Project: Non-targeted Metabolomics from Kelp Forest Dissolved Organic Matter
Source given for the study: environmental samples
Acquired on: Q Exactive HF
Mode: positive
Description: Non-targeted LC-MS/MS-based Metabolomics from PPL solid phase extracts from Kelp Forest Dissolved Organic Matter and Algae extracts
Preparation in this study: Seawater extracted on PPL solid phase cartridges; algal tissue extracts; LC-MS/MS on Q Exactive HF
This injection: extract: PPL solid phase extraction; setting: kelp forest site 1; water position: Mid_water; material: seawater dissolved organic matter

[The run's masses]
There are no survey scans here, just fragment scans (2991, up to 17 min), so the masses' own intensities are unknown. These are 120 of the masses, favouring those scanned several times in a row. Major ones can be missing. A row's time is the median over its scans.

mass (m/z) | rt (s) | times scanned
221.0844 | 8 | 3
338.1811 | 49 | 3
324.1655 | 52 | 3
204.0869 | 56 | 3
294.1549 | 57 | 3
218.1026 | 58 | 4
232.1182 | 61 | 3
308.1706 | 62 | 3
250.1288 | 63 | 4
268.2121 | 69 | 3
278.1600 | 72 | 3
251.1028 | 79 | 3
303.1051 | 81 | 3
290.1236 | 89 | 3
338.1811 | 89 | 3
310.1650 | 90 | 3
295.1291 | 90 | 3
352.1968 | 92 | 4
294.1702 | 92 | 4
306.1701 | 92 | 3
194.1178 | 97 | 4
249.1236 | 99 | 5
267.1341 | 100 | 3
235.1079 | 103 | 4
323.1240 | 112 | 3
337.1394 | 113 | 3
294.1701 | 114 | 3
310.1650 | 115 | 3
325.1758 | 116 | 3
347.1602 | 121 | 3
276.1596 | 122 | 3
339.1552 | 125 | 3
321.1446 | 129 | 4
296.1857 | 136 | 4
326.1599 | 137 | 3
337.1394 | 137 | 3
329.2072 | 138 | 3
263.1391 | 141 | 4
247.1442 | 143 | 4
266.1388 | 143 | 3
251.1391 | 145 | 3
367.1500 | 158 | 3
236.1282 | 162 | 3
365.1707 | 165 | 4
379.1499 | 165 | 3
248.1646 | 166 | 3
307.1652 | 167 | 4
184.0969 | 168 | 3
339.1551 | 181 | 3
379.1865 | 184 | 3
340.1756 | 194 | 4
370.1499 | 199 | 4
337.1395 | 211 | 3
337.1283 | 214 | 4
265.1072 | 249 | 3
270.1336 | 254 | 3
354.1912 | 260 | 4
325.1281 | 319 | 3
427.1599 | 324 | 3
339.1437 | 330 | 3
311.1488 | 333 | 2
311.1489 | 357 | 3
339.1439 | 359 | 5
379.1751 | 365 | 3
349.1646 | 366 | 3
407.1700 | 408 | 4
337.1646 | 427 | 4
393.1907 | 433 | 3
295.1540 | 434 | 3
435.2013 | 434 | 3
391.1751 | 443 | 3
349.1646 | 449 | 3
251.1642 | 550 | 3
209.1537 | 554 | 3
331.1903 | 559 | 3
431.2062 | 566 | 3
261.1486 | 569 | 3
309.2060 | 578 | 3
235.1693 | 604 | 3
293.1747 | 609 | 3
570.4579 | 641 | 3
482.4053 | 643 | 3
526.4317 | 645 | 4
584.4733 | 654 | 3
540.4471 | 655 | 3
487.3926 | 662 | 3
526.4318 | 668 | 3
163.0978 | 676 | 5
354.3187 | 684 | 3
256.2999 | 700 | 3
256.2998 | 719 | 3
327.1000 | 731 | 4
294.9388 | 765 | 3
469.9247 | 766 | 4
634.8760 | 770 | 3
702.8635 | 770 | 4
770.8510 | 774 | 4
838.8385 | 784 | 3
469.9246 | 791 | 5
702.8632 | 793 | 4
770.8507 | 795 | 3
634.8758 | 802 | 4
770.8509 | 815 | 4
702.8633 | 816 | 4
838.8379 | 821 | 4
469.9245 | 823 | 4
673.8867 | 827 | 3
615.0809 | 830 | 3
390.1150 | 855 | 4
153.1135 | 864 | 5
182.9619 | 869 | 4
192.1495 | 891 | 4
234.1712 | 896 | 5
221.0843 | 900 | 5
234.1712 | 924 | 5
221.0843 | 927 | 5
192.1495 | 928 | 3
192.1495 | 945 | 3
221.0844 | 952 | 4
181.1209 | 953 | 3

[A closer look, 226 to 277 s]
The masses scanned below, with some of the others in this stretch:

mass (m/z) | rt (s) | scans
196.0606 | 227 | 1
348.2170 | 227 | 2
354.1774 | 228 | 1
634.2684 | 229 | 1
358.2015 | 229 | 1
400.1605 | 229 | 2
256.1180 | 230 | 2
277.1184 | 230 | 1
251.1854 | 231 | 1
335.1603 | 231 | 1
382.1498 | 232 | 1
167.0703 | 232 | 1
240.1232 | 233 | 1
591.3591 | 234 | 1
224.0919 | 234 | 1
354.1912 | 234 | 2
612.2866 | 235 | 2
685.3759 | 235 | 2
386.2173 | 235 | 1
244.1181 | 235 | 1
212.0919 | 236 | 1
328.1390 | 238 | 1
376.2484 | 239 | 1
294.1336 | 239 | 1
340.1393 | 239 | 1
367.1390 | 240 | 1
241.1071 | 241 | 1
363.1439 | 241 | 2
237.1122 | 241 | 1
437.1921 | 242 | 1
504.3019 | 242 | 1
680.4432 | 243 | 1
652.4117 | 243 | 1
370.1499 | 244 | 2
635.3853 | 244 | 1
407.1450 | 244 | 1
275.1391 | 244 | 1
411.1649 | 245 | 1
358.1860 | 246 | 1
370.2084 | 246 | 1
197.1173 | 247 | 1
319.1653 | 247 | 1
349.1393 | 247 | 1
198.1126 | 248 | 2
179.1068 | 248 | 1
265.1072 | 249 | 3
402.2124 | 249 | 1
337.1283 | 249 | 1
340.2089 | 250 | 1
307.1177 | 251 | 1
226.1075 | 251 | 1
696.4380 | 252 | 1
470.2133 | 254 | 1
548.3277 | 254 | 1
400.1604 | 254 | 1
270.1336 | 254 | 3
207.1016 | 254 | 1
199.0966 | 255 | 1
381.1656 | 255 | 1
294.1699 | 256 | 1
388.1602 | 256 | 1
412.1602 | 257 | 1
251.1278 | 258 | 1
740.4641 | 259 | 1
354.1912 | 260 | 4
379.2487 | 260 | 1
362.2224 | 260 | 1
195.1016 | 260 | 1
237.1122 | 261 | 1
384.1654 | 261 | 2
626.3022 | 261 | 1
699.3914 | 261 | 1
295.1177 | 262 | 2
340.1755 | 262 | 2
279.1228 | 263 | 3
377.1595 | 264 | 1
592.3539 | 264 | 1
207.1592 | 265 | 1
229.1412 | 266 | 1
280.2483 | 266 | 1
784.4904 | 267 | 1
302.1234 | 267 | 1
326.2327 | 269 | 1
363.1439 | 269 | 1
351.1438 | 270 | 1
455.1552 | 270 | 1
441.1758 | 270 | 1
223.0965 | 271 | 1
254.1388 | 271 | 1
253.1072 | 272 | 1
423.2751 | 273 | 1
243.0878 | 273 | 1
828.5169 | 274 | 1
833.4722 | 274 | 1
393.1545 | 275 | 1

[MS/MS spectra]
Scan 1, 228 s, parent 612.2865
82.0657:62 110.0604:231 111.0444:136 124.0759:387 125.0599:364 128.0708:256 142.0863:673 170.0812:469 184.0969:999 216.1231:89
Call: Tentative composition C26H46NO15+. Estimated probability 0.78. Likely class: Organooxygen compounds.
Annotated peaks: m/z 82.0657 C5H8N+; m/z 110.0604 C6H8NO+; m/z 111.0444 C6H7O2+; m/z 124.0759 C7H10NO+; m/z 125.0599 C7H9O2+; m/z 128.0708 C6H10NO2+; m/z 142.0863 C7H12NO2+; m/z 170.0812 C8H12NO3+; m/z 184.0969 C9H14NO3+; m/z 216.1231 C10H18NO4+

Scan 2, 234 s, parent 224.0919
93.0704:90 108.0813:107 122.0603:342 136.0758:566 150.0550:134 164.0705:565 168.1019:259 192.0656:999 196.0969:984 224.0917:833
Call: Ion formula C11H14NO4+; adduct and structure open. Estimated probability 1.00.
Annotated peaks: m/z 93.0704 C7H9+; m/z 108.0813 C7H10N+; m/z 122.0603 C7H8NO+; m/z 136.0758 C8H10NO+ (C3H4O3 lost); m/z 150.0550 C8H8NO2+ (C3H6O2 lost); m/z 164.0705 C9H10NO2+ (C2H4O2 lost); m/z 168.1019 C9H14NO2+ (C2O2 lost); m/z 192.0656 C10H10NO3+ (CH4O lost); m/z 196.0969 C10H14NO3+ (CO lost); m/z 224.0917 precursor

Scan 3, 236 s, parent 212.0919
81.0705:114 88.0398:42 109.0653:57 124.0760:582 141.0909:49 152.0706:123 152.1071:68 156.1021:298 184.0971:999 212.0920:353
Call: Ion formula C10H14NO4+; adduct and structure open. Estimated probability 0.99.
Annotated peaks: m/z 81.0705 C6H9+; m/z 88.0398 C3H6NO2+; m/z 109.0653 C7H9O+; m/z 124.0760 C7H10NO+ (C3H4O3 lost); m/z 141.0909 C8H13O2+ (C2HNO2 lost); m/z 152.0706 C8H10NO2+ (C2H4O2 lost); m/z 156.1021 C8H14NO2+ (C2O2 lost); m/z 184.0971 C9H14NO3+ (CO lost); m/z 212.0920 precursor

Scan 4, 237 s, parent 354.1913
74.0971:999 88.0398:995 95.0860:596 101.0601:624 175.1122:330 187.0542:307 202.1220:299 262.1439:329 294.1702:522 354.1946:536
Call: Losses from the precursor: C2H4O2 to 294.1702. Tentative formulas, best first: C18H28NO6+ 0.77. Under C18H28NO6+: fragment formulas: 294.1702 C16H24NO4+, 262.1439 C15H20NO3+, 175.1122 C12H15O+, 101.0601 C5H9O2+, 95.0860 C7H11+.

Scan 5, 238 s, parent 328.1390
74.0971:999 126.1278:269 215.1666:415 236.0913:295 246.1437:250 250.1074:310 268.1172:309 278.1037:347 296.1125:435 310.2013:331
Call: Tentative composition C15H22NO7+. Estimated probability 0.82.
Annotated peaks: m/z 74.0971 C4H12N+; m/z 126.1278 C8H16N+; m/z 250.1074 C13H16NO4+ (C2H6O3 lost); m/z 278.1037 C14H16NO5+

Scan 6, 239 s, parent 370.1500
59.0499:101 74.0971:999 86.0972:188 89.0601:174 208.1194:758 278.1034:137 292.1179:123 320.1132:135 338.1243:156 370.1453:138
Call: Tentative composition C17H24NO8+. Estimated probability 0.78.
Annotated peaks: m/z 59.0499 C3H7O+; m/z 74.0971 C4H12N+; m/z 86.0972 C5H12N+; m/z 89.0601 C4H9O2+; m/z 208.1194 C8H18NO5+; m/z 278.1034 C14H16NO5+ (C3H8O3 lost); m/z 292.1179 C15H18NO5+ (C2H6O3 lost); m/z 320.1132 C16H18NO6+; m/z 338.1243 C16H20NO7+ (CH4O lost)

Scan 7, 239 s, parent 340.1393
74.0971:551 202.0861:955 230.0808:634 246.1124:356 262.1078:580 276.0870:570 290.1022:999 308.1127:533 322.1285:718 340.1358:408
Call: Ion C16H22NO7+, likely [M+H]+ of C16H21NO7; structure open. Estimated probability 0.86.
Annotated peaks: m/z 74.0971 C4H12N+; m/z 202.0861 C12H12NO2+; m/z 230.0808 C13H12NO3+; m/z 246.1124 C14H16NO3+ (C2H6O4 lost); m/z 262.1078 C14H16NO4+ (C2H6O3 lost); m/z 276.0870 C14H14NO5+; m/z 290.1022 C15H16NO5+; m/z 308.1127 C15H18NO6+ (CH4O lost); m/z 322.1285 C16H20NO6+ (H2O lost)

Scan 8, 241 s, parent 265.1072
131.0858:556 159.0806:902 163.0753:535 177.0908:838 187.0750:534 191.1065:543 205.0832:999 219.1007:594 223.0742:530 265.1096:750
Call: Losses from the precursor: C2H2O3 to 191.1065. Fragments with one fitting formula: 159.0806 C11H11O+, 131.0858 C10H11+.

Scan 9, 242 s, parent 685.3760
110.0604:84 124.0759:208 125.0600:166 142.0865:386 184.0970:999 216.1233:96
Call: Fragments with one fitting formula: 142.0865 C7H12NO2+, 125.0600 C7H9O2+, 124.0759 C7H10NO+, 110.0604 C6H8NO+. Tentative formulas, best first: C30H57N2O15+ 0.19.

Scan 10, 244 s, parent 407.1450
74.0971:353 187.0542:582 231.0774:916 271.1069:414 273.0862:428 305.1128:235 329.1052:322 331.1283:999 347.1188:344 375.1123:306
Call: Tentative composition C19H23N2O8+. Estimated probability 0.67.
Annotated peaks: m/z 74.0971 C4H12N+; m/z 231.0774 C12H11N2O3+

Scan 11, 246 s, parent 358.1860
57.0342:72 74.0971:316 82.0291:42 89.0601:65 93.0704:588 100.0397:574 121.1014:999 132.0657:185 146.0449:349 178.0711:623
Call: Ion formula C17H28NO7+; adduct and structure open. Estimated probability 0.93.
Annotated peaks: m/z 57.0342 C3H5O+; m/z 74.0971 C4H12N+; m/z 82.0291 C4H4NO+; m/z 89.0601 C4H9O2+; m/z 93.0704 C7H9+; m/z 100.0397 C4H6NO2+; m/z 121.1014 C9H13+; m/z 132.0657 C5H10NO3+; m/z 146.0449 C5H8NO4+; m/z 178.0711 C6H12NO5+

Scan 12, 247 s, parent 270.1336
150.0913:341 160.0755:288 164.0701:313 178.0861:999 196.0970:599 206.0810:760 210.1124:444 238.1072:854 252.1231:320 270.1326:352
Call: Ion formula C13H20NO5+; adduct and structure open. Estimated probability 1.00.
Annotated peaks: m/z 150.0913 C9H12NO+; m/z 160.0755 C10H10NO+; m/z 164.0701 C9H10NO2+; m/z 178.0861 C10H12NO2+ (C3H8O3 lost); m/z 196.0970 C10H14NO3+ (C3H6O2 lost); m/z 206.0810 C11H12NO3+; m/z 210.1124 C11H16NO3+ (C2H4O2 lost); m/z 238.1072 C12H16NO4+ (CH4O lost); m/z 252.1231 C13H18NO4+ (H2O lost); m/z 270.1326 precursor

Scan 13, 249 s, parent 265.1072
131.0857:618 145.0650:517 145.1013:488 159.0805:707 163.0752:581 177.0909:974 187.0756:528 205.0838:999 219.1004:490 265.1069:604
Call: Ion formula C14H17O5+; adduct and structure open. Estimated probability 0.99.
Annotated peaks: m/z 131.0857 C10H11+; m/z 145.0650 C10H9O+; m/z 145.1013 C11H13+; m/z 159.0805 C11H11O+; m/z 163.0752 C10H11O2+; m/z 177.0909 C11H13O2+ (C3H4O3 lost); m/z 187.0756 C12H11O2+ (C2H6O3 lost); m/z 265.1069 precursor

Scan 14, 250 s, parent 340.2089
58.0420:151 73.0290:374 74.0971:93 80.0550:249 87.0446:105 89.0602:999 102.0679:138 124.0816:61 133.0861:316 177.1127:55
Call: Fragments with one fitting formula: 133.0861 C6H13O3+, 89.0602 C4H9O2+, 87.0446 C4H7O2+, 74.0971 C4H12N+, 73.0290 C3H5O2+.

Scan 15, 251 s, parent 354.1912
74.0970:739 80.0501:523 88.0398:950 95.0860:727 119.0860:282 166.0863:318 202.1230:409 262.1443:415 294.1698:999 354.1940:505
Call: Ion C18H28NO6+, likely [M+H]+ of C18H27NO6; structure open. Estimated probability 0.86. Likely class: Carboxylic acids and derivatives.
Annotated peaks: m/z 74.0970 C4H12N+; m/z 80.0501 C5H6N+; m/z 88.0398 C3H6NO2+; m/z 95.0860 C7H11+; m/z 119.0860 C9H11+; m/z 166.0863 C9H12NO2+; m/z 202.1230 C13H16NO+; m/z 262.1443 C15H20NO3+ (C3H8O3 lost); m/z 354.1940 precursor

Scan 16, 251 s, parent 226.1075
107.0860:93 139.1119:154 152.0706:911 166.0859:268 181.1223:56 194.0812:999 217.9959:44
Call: Ion C11H16NO4+, likely [M+H]+ of C11H15NO4; structure open. Estimated probability 0.87.
Annotated peaks: m/z 107.0860 C8H11+; m/z 139.1119 C9H15O+ (C2HNO3 lost); m/z 152.0706 C8H10NO2+ (C3H6O2 lost); m/z 166.0859 C9H12NO2+ (C2H4O2 lost); m/z 194.0812 C10H12NO3+ (CH4O lost)

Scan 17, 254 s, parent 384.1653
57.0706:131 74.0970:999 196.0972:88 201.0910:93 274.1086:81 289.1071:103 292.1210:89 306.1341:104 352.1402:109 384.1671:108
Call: Tentative composition C18H26NO8+. Estimated probability 0.70.
Annotated peaks: m/z 57.0706 C4H9+; m/z 74.0970 C4H12N+; m/z 196.0972 C10H14NO3+; m/z 201.0910 C13H13O2+; m/z 274.1086 C15H16NO4+; m/z 289.1071 C16H17O5+; m/z 306.1341 C16H20NO5+ (C2H6O3 lost); m/z 352.1402 C17H22NO7+ (CH4O lost); m/z 384.1671 precursor

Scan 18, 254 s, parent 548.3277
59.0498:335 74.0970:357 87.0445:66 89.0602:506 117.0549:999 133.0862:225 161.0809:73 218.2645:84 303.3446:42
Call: Ion formula C23H50NO13+; adduct and structure open. Estimated probability 0.98.
Annotated peaks: m/z 59.0498 C3H7O+; m/z 87.0445 C4H7O2+; m/z 89.0602 C4H9O2+; m/z 117.0549 C5H9O3+; m/z 133.0862 C6H13O3+; m/z 161.0809 C7H13O4+

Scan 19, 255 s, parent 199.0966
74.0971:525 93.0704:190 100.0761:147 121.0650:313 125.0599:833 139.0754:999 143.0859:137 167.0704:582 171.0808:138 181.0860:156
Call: Ion C10H15O4+, likely [M+H]+ of C10H14O4; structure open. Estimated probability 0.90.
Annotated peaks: m/z 93.0704 C7H9+; m/z 121.0650 C8H9O+ (C2H6O3 lost); m/z 125.0599 C7H9O2+ (C3H6O2 lost); m/z 139.0754 C8H11O2+ (C2H4O2 lost); m/z 167.0704 C9H11O3+ (CH4O lost); m/z 181.0860 C10H13O3+ (H2O lost)

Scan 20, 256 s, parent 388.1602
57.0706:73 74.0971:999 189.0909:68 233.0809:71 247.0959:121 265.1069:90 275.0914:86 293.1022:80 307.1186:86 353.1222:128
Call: Ion formula C17H26NO9+; adduct and structure open. Estimated probability 1.00.
Annotated peaks: m/z 57.0706 C4H9+; m/z 189.0909 C12H13O2+; m/z 265.1069 C14H17O5+; m/z 275.0914 C15H15O5+; m/z 293.1022 C15H17O6+; m/z 307.1186 C16H19O6+

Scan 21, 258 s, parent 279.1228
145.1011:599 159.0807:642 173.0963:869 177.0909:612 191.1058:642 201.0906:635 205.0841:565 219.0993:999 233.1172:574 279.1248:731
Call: Ion formula C15H19O5+; adduct and structure open. Estimated probability 1.00.
Annotated peaks: m/z 145.1011 C11H13+; m/z 159.0807 C11H11O+; m/z 173.0963 C12H13O+; m/z 177.0909 C11H13O2+; m/z 201.0906 C13H13O2+ (C2H6O3 lost); m/z 233.1172 C14H17O3+ (CH2O2 lost); m/z 279.1248 precursor

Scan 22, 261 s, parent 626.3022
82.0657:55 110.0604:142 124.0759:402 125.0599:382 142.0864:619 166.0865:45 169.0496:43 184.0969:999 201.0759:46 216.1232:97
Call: The ion is best explained as C27H48NO15+.
Annotated peaks: m/z 125.0599 C7H9O2+; m/z 166.0865 C9H12NO2+; m/z 169.0496 C8H9O4+; m/z 184.0969 C9H14NO3+; m/z 201.0759 C9H13O5+; m/z 216.1232 C10H18NO4+

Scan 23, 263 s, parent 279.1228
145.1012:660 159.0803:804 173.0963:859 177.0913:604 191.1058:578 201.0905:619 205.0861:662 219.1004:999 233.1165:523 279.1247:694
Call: Ion formula C15H19O5+; adduct and structure open. Estimated probability 1.00.
Annotated peaks: m/z 145.1012 C11H13+; m/z 159.0803 C11H11O+; m/z 173.0963 C12H13O+; m/z 177.0913 C11H13O2+; m/z 205.0861 C12H13O3+ (C3H6O2 lost); m/z 279.1247 precursor

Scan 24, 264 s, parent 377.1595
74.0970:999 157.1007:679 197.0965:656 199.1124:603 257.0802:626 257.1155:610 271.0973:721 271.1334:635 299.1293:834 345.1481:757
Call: Ion formula C20H25O7+; adduct and structure open. Estimated probability 0.92.
Annotated peaks: m/z 157.1007 C12H13+; m/z 197.0965 C14H13O+; m/z 199.1124 C14H15O+; m/z 271.0973 C16H15O4+; m/z 271.1334 C17H19O3+; m/z 299.1293 C18H19O4+ (C2H6O3 lost)

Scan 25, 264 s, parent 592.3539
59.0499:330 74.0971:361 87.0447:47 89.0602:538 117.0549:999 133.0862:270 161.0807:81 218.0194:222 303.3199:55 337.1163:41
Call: Ion formula C25H54NO14+; adduct and structure open. Estimated probability 1.00. Likely class: Carboxylic acids and derivatives.
Annotated peaks: m/z 59.0499 C3H7O+; m/z 87.0447 C4H7O2+; m/z 89.0602 C4H9O2+; m/z 117.0549 C5H9O3+; m/z 133.0862 C6H13O3+; m/z 161.0807 C7H13O4+

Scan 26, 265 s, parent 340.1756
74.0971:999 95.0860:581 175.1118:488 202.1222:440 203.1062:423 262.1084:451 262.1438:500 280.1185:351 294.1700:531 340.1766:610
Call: Ion C17H26NO6+, likely [M+H]+ of C17H25NO6; structure open. Estimated probability 0.78. Likely class: Carboxylic acids and derivatives.
Annotated peaks: m/z 74.0971 C4H12N+; m/z 95.0860 C7H11+; m/z 175.1118 C12H15O+; m/z 202.1222 C13H16NO+; m/z 262.1084 C14H16NO4+; m/z 262.1438 C15H20NO3+ (C2H6O3 lost); m/z 280.1185 C14H18NO5+ (C3H8O lost); m/z 294.1700 C16H24NO4+ (CH2O2 lost); m/z 340.1766 precursor

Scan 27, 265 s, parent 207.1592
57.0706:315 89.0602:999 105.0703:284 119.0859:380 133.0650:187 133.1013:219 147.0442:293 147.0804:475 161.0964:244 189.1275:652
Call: [M+H]+ of C10H22O4; probably Triethylene glycol monobutyl ether, CCCCOCCOCCOCCO or a near isomer.

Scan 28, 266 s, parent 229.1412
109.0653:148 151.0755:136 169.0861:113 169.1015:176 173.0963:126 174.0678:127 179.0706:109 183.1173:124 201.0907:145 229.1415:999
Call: Comes out with scan 27, and the two masses fit one molecule, C10H22O4, as [M+H]+ there and [M+Na]+ here. So this ion is probably C10H22NaO4+.

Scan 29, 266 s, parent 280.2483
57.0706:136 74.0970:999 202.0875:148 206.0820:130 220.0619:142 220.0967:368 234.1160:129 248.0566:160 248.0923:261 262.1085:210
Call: Fragments with one fitting formula: 74.0970 C4H12N+.

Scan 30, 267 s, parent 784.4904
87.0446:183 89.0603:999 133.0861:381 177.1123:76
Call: [M+NH4]+ of C34H70O18, probably HO-PEG17-OH, OCCOCCOCCOCCOCCOCCOCCOCCOCCOCCOCCOCCOCCOCCOCCOCCOCCO. Estimated probability 0.87. Likely class: Organooxygen compounds.
Annotated peaks: m/z 87.0446 C4H7O2+; m/z 89.0603 C4H9O2+ from *CCOCCO; m/z 133.0861 C6H13O3+ from *CCOCCOCCO; m/z 177.1123 C8H17O4+ from *CCOCCOCCOCCO
Structure candidates for C34H70O18 [M+NH4]+, most likely first: HO-PEG17-OH, OCCOCCOCCOCCOCCOCCOCCOCCOCCOCCOCCOCCOCCOCCOCCOCCOCCO (0.87); something else (0.13)

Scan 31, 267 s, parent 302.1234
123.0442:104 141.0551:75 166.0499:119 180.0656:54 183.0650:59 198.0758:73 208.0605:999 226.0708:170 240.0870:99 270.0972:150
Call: Ion C13H20NO7+, likely [M+H]+ of C13H19NO7; structure open. Estimated probability 0.74.
Annotated peaks: m/z 123.0442 C7H7O2+; m/z 141.0551 C7H9O3+; m/z 166.0499 C8H8NO3+; m/z 180.0656 C9H10NO3+; m/z 183.0650 C9H11O4+; m/z 198.0758 C9H12NO4+; m/z 208.0605 C10H10NO4+; m/z 226.0708 C10H12NO5+ (C3H8O2 lost); m/z 240.0870 C11H14NO5+ (C2H6O2 lost); m/z 270.0972 C12H16NO6+ (CH4O lost)

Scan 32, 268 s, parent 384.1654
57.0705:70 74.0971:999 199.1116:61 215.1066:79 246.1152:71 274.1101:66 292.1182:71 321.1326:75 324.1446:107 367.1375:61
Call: Tentative composition C18H26NO8+. Estimated probability 0.81.
Annotated peaks: m/z 57.0705 C4H9+; m/z 74.0971 C4H12N+; m/z 199.1116 C14H15O+; m/z 215.1066 C14H15O2+; m/z 292.1182 C15H18NO5+ (C3H8O3 lost); m/z 324.1446 C16H22NO6+ (C2H4O2 lost)

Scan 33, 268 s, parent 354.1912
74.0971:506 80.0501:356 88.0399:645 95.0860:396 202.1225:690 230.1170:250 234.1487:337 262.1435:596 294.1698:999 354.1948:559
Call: Losses from the precursor: C2H4O2 to 294.1698. Fragments with one fitting formula: 95.0860 C7H11+, 88.0399 C3H6NO2+, 80.0501 C5H6N+, 74.0971 C4H12N+.

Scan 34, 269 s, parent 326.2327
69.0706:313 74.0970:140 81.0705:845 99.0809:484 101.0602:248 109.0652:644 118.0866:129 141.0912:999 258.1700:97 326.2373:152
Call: Ion formula C18H32NO4+; adduct and structure open. Estimated probability 0.99.
Annotated peaks: m/z 69.0706 C5H9+; m/z 74.0970 C4H12N+; m/z 81.0705 C6H9+; m/z 99.0809 C6H11O+; m/z 101.0602 C5H9O2+; m/z 109.0652 C7H9O+; m/z 118.0866 C5H12NO2+; m/z 141.0912 C8H13O2+; m/z 258.1700 C13H24NO4+ (C5H8 lost); m/z 326.2373 precursor

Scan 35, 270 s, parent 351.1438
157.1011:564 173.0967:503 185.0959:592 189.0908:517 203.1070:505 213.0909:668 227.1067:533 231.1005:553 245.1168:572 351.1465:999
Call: Ion C18H23O7+, likely [M+H]+ of C18H22O7; structure open. Estimated probability 0.93.
Annotated peaks: m/z 157.1011 C12H13+; m/z 173.0967 C12H13O+; m/z 185.0959 C13H13O+; m/z 189.0908 C12H13O2+; m/z 203.1070 C13H15O2+; m/z 213.0909 C14H13O2+; m/z 227.1067 C15H15O2+; m/z 351.1465 precursor

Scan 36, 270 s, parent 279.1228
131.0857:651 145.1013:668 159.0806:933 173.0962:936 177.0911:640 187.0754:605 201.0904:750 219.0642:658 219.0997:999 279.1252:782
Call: Fragments with one fitting formula: 173.0962 C12H13O+, 159.0806 C11H11O+, 145.1013 C11H13+, 131.0857 C10H11+.

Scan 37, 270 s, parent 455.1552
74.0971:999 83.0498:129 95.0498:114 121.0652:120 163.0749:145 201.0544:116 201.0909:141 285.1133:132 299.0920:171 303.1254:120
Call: Fragments with one fitting formula: 121.0652 C8H9O+, 95.0498 C6H7O+, 83.0498 C5H7O+, 74.0971 C4H12N+.

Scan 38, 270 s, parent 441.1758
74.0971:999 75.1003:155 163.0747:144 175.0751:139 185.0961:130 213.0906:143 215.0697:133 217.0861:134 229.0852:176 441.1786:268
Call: Ion C21H29O10+, likely [M+H]+ of C21H28O10; structure open. This scan alone may not settle the call. Estimated probability 0.92.
Annotated peaks: m/z 175.0751 C11H11O2+; m/z 185.0961 C13H13O+; m/z 213.0906 C14H13O2+; m/z 217.0861 C13H13O3+; m/z 441.1786 precursor

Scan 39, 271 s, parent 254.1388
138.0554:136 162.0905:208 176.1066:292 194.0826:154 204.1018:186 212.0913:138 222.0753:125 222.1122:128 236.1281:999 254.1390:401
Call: Ion C13H20NO4+, likely [M+H]+ of C13H19NO4; structure open. Estimated probability 0.95.
Annotated peaks: m/z 138.0554 C7H8NO2+; m/z 176.1066 C11H14NO+ (C2H6O3 lost); m/z 194.0826 C10H12NO3+ (C3H8O lost); m/z 204.1018 C12H14NO2+; m/z 222.1122 C12H16NO3+ (CH4O lost); m/z 236.1281 C13H18NO3+ (H2O lost); m/z 254.1390 precursor

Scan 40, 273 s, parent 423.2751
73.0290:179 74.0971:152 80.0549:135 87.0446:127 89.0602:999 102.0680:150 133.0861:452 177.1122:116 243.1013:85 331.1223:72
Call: Tentative composition C24H39O6+. Estimated probability 0.66.
Annotated peaks: m/z 73.0290 C3H5O2+; m/z 87.0446 C4H7O2+

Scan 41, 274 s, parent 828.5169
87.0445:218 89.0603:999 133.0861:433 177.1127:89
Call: Tentatively OCCOCCOCCOCCOCCOCCOCCOCCOCCOCCOCCOCCOCCOCCOCCOCCOCCOCCO (C36H74O19, [M+NH4]+). Estimated probability 0.70. Likely class: Organooxygen compounds.
Annotated peaks: m/z 87.0445 C4H7O2+; m/z 89.0603 C4H9O2+; m/z 133.0861 C6H13O3+; m/z 177.1127 C8H17O4+
Structure candidates for C36H74O19 [M+NH4]+, most likely first: OCCOCCOCCOCCOCCOCCOCCOCCOCCOCCOCCOCCOCCOCCOCCOCCOCCOCCO (0.70); something else (0.30)

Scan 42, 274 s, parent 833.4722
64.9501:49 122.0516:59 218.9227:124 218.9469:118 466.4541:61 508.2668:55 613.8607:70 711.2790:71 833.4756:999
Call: Elutes with scan 41, and the two masses fit one molecule, C36H74O19, as [M+NH4]+ there and [M+Na]+ here. That would make the ion C36H74NaO19+.

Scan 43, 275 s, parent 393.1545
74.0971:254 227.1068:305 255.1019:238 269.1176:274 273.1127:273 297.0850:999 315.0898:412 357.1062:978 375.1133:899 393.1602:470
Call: Ion C20H25O8+, likely [M+H]+ of C20H24O8; structure open.

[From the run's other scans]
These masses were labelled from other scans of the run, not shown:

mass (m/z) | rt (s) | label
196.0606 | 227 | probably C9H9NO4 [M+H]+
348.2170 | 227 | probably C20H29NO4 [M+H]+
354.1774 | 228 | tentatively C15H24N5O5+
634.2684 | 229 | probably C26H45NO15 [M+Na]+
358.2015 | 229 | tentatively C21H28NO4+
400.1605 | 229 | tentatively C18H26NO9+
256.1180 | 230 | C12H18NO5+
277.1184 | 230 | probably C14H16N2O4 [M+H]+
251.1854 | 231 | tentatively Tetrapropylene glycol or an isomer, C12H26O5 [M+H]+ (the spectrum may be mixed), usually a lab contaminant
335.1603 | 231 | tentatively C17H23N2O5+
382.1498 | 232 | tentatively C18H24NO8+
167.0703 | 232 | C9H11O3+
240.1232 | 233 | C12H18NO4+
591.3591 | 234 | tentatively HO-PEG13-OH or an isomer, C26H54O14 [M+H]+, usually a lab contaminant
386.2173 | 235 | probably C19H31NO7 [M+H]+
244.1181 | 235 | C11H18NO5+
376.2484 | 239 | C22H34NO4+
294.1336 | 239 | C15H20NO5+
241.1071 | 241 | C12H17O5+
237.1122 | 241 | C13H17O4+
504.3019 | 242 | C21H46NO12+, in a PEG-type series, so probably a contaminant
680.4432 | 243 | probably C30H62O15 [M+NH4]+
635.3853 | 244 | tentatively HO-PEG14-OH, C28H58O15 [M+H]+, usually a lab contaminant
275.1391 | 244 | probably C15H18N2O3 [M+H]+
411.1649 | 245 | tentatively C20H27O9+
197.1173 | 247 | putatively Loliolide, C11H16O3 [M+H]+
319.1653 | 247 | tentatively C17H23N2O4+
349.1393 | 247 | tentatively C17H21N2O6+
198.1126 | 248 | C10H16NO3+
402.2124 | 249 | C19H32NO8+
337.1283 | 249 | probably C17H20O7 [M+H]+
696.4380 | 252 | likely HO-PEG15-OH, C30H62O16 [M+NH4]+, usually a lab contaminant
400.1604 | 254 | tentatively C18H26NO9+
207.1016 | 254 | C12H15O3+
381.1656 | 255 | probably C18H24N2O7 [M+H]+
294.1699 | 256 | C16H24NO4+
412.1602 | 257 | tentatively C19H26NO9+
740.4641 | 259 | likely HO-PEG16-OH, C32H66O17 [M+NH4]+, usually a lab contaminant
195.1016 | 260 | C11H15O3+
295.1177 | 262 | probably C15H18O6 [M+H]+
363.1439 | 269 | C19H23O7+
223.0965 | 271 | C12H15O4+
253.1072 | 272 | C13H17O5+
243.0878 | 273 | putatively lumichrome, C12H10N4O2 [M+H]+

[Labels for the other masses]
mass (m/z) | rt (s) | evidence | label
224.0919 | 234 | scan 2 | C11H14NO4+
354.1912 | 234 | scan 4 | unassigned
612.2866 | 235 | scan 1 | tentatively C26H46NO15+
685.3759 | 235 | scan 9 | unassigned
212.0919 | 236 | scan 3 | C10H14NO4+
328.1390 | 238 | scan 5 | tentatively C15H22NO7+
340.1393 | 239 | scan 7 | probably C16H21NO7 [M+H]+
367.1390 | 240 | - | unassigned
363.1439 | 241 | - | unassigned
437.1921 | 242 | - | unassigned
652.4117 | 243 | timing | probably [M+NH4]+ of the molecule that gives 635.3853 (tentatively HO-PEG14-OH), usually a lab contaminant
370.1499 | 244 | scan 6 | tentatively C17H24NO8+
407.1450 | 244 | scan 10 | tentatively C19H23N2O8+
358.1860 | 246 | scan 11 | C17H28NO7+
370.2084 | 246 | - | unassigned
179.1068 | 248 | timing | probably [M+H-H2O]+ of the molecule that gives 197.1173 (putatively Loliolide)
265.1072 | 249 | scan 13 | C14H17O5+
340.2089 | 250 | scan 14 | unassigned
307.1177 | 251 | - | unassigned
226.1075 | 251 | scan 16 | probably C11H15NO4 [M+H]+
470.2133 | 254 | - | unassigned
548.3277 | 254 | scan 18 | C23H50NO13+, in a PEG-type series, so probably a contaminant
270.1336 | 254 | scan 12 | C13H20NO5+
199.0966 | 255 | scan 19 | probably C10H14O4 [M+H]+
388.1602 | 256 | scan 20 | C17H26NO9+
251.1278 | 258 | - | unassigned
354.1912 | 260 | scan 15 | probably C18H27NO6 [M+H]+
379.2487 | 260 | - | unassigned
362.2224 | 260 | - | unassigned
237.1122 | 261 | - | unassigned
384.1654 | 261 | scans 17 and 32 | tentatively C18H26NO8+
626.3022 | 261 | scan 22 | C27H48NO15+
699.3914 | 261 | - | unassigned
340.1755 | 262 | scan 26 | probably C17H25NO6 [M+H]+
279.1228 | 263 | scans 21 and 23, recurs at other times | C15H19O5+ (perhaps background, or a peak's tail)
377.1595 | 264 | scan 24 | C20H25O7+
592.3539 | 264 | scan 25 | C25H54NO14+, in a PEG-type series, so probably a contaminant
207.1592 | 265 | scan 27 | likely Triethylene glycol monobutyl ether or an isomer, C10H22O4 [M+H]+, usually a lab contaminant
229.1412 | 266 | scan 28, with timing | probably [M+Na]+ of the molecule that gives 207.1592 (likely Triethylene glycol monobutyl ether or an isomer), usually a lab contaminant
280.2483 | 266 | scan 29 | unassigned
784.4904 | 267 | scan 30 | likely HO-PEG17-OH, C34H70O18 [M+NH4]+, usually a lab contaminant
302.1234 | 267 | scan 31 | probably C13H19NO7 [M+H]+
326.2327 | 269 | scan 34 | C18H32NO4+
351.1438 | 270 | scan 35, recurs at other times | probably C18H22O7 [M+H]+ (perhaps background, or a peak's tail)
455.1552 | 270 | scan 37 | unassigned
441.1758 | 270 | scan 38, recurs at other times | probably C21H28O10 [M+H]+ (perhaps background, or a peak's tail)
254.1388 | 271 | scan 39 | probably C13H19NO4 [M+H]+
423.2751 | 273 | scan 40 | tentatively C24H39O6+, in a PEG-type series, so probably a contaminant
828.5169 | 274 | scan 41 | tentatively OCCOCCOCCOCCOCCOCCOCCOCCOCCOCCOCCOCCOCCOCCOCCOCCOCCOCCO, C36H74O19 [M+NH4]+, usually a lab contaminant
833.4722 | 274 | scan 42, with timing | probably [M+Na]+ of the molecule that gives 828.5169 (C36H74O19), usually a lab contaminant
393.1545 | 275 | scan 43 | probably C20H24O8 [M+H]+

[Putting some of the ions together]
- At 244 s, 2 masses probably come from one molecule, tentatively HO-PEG14-OH (C28H58O15), usually a lab contaminant: 635.3853 [M+H]+ and 652.4117 [M+NH4]+.
- At 247 s, 2 masses probably come from one molecule, putatively Loliolide (C11H16O3): 197.1173 [M+H]+ and 179.1068 [M+H-H2O]+.
- At 265 s, 2 masses probably come from one molecule, likely Triethylene glycol monobutyl ether or an isomer (C10H22O4), usually a lab contaminant: 207.1592 [M+H]+ and 229.1412 [M+Na]+.
- At 274 s, 2 masses probably come from one molecule, tentatively OCCOCCOCCOCCOCCOCCOCCOCCOCCOCCOCCOCCOCCOCCOCCOCCOCCOCCO (C36H74O19), usually a lab contaminant: 828.5169 [M+NH4]+ and 833.4722 [M+Na]+.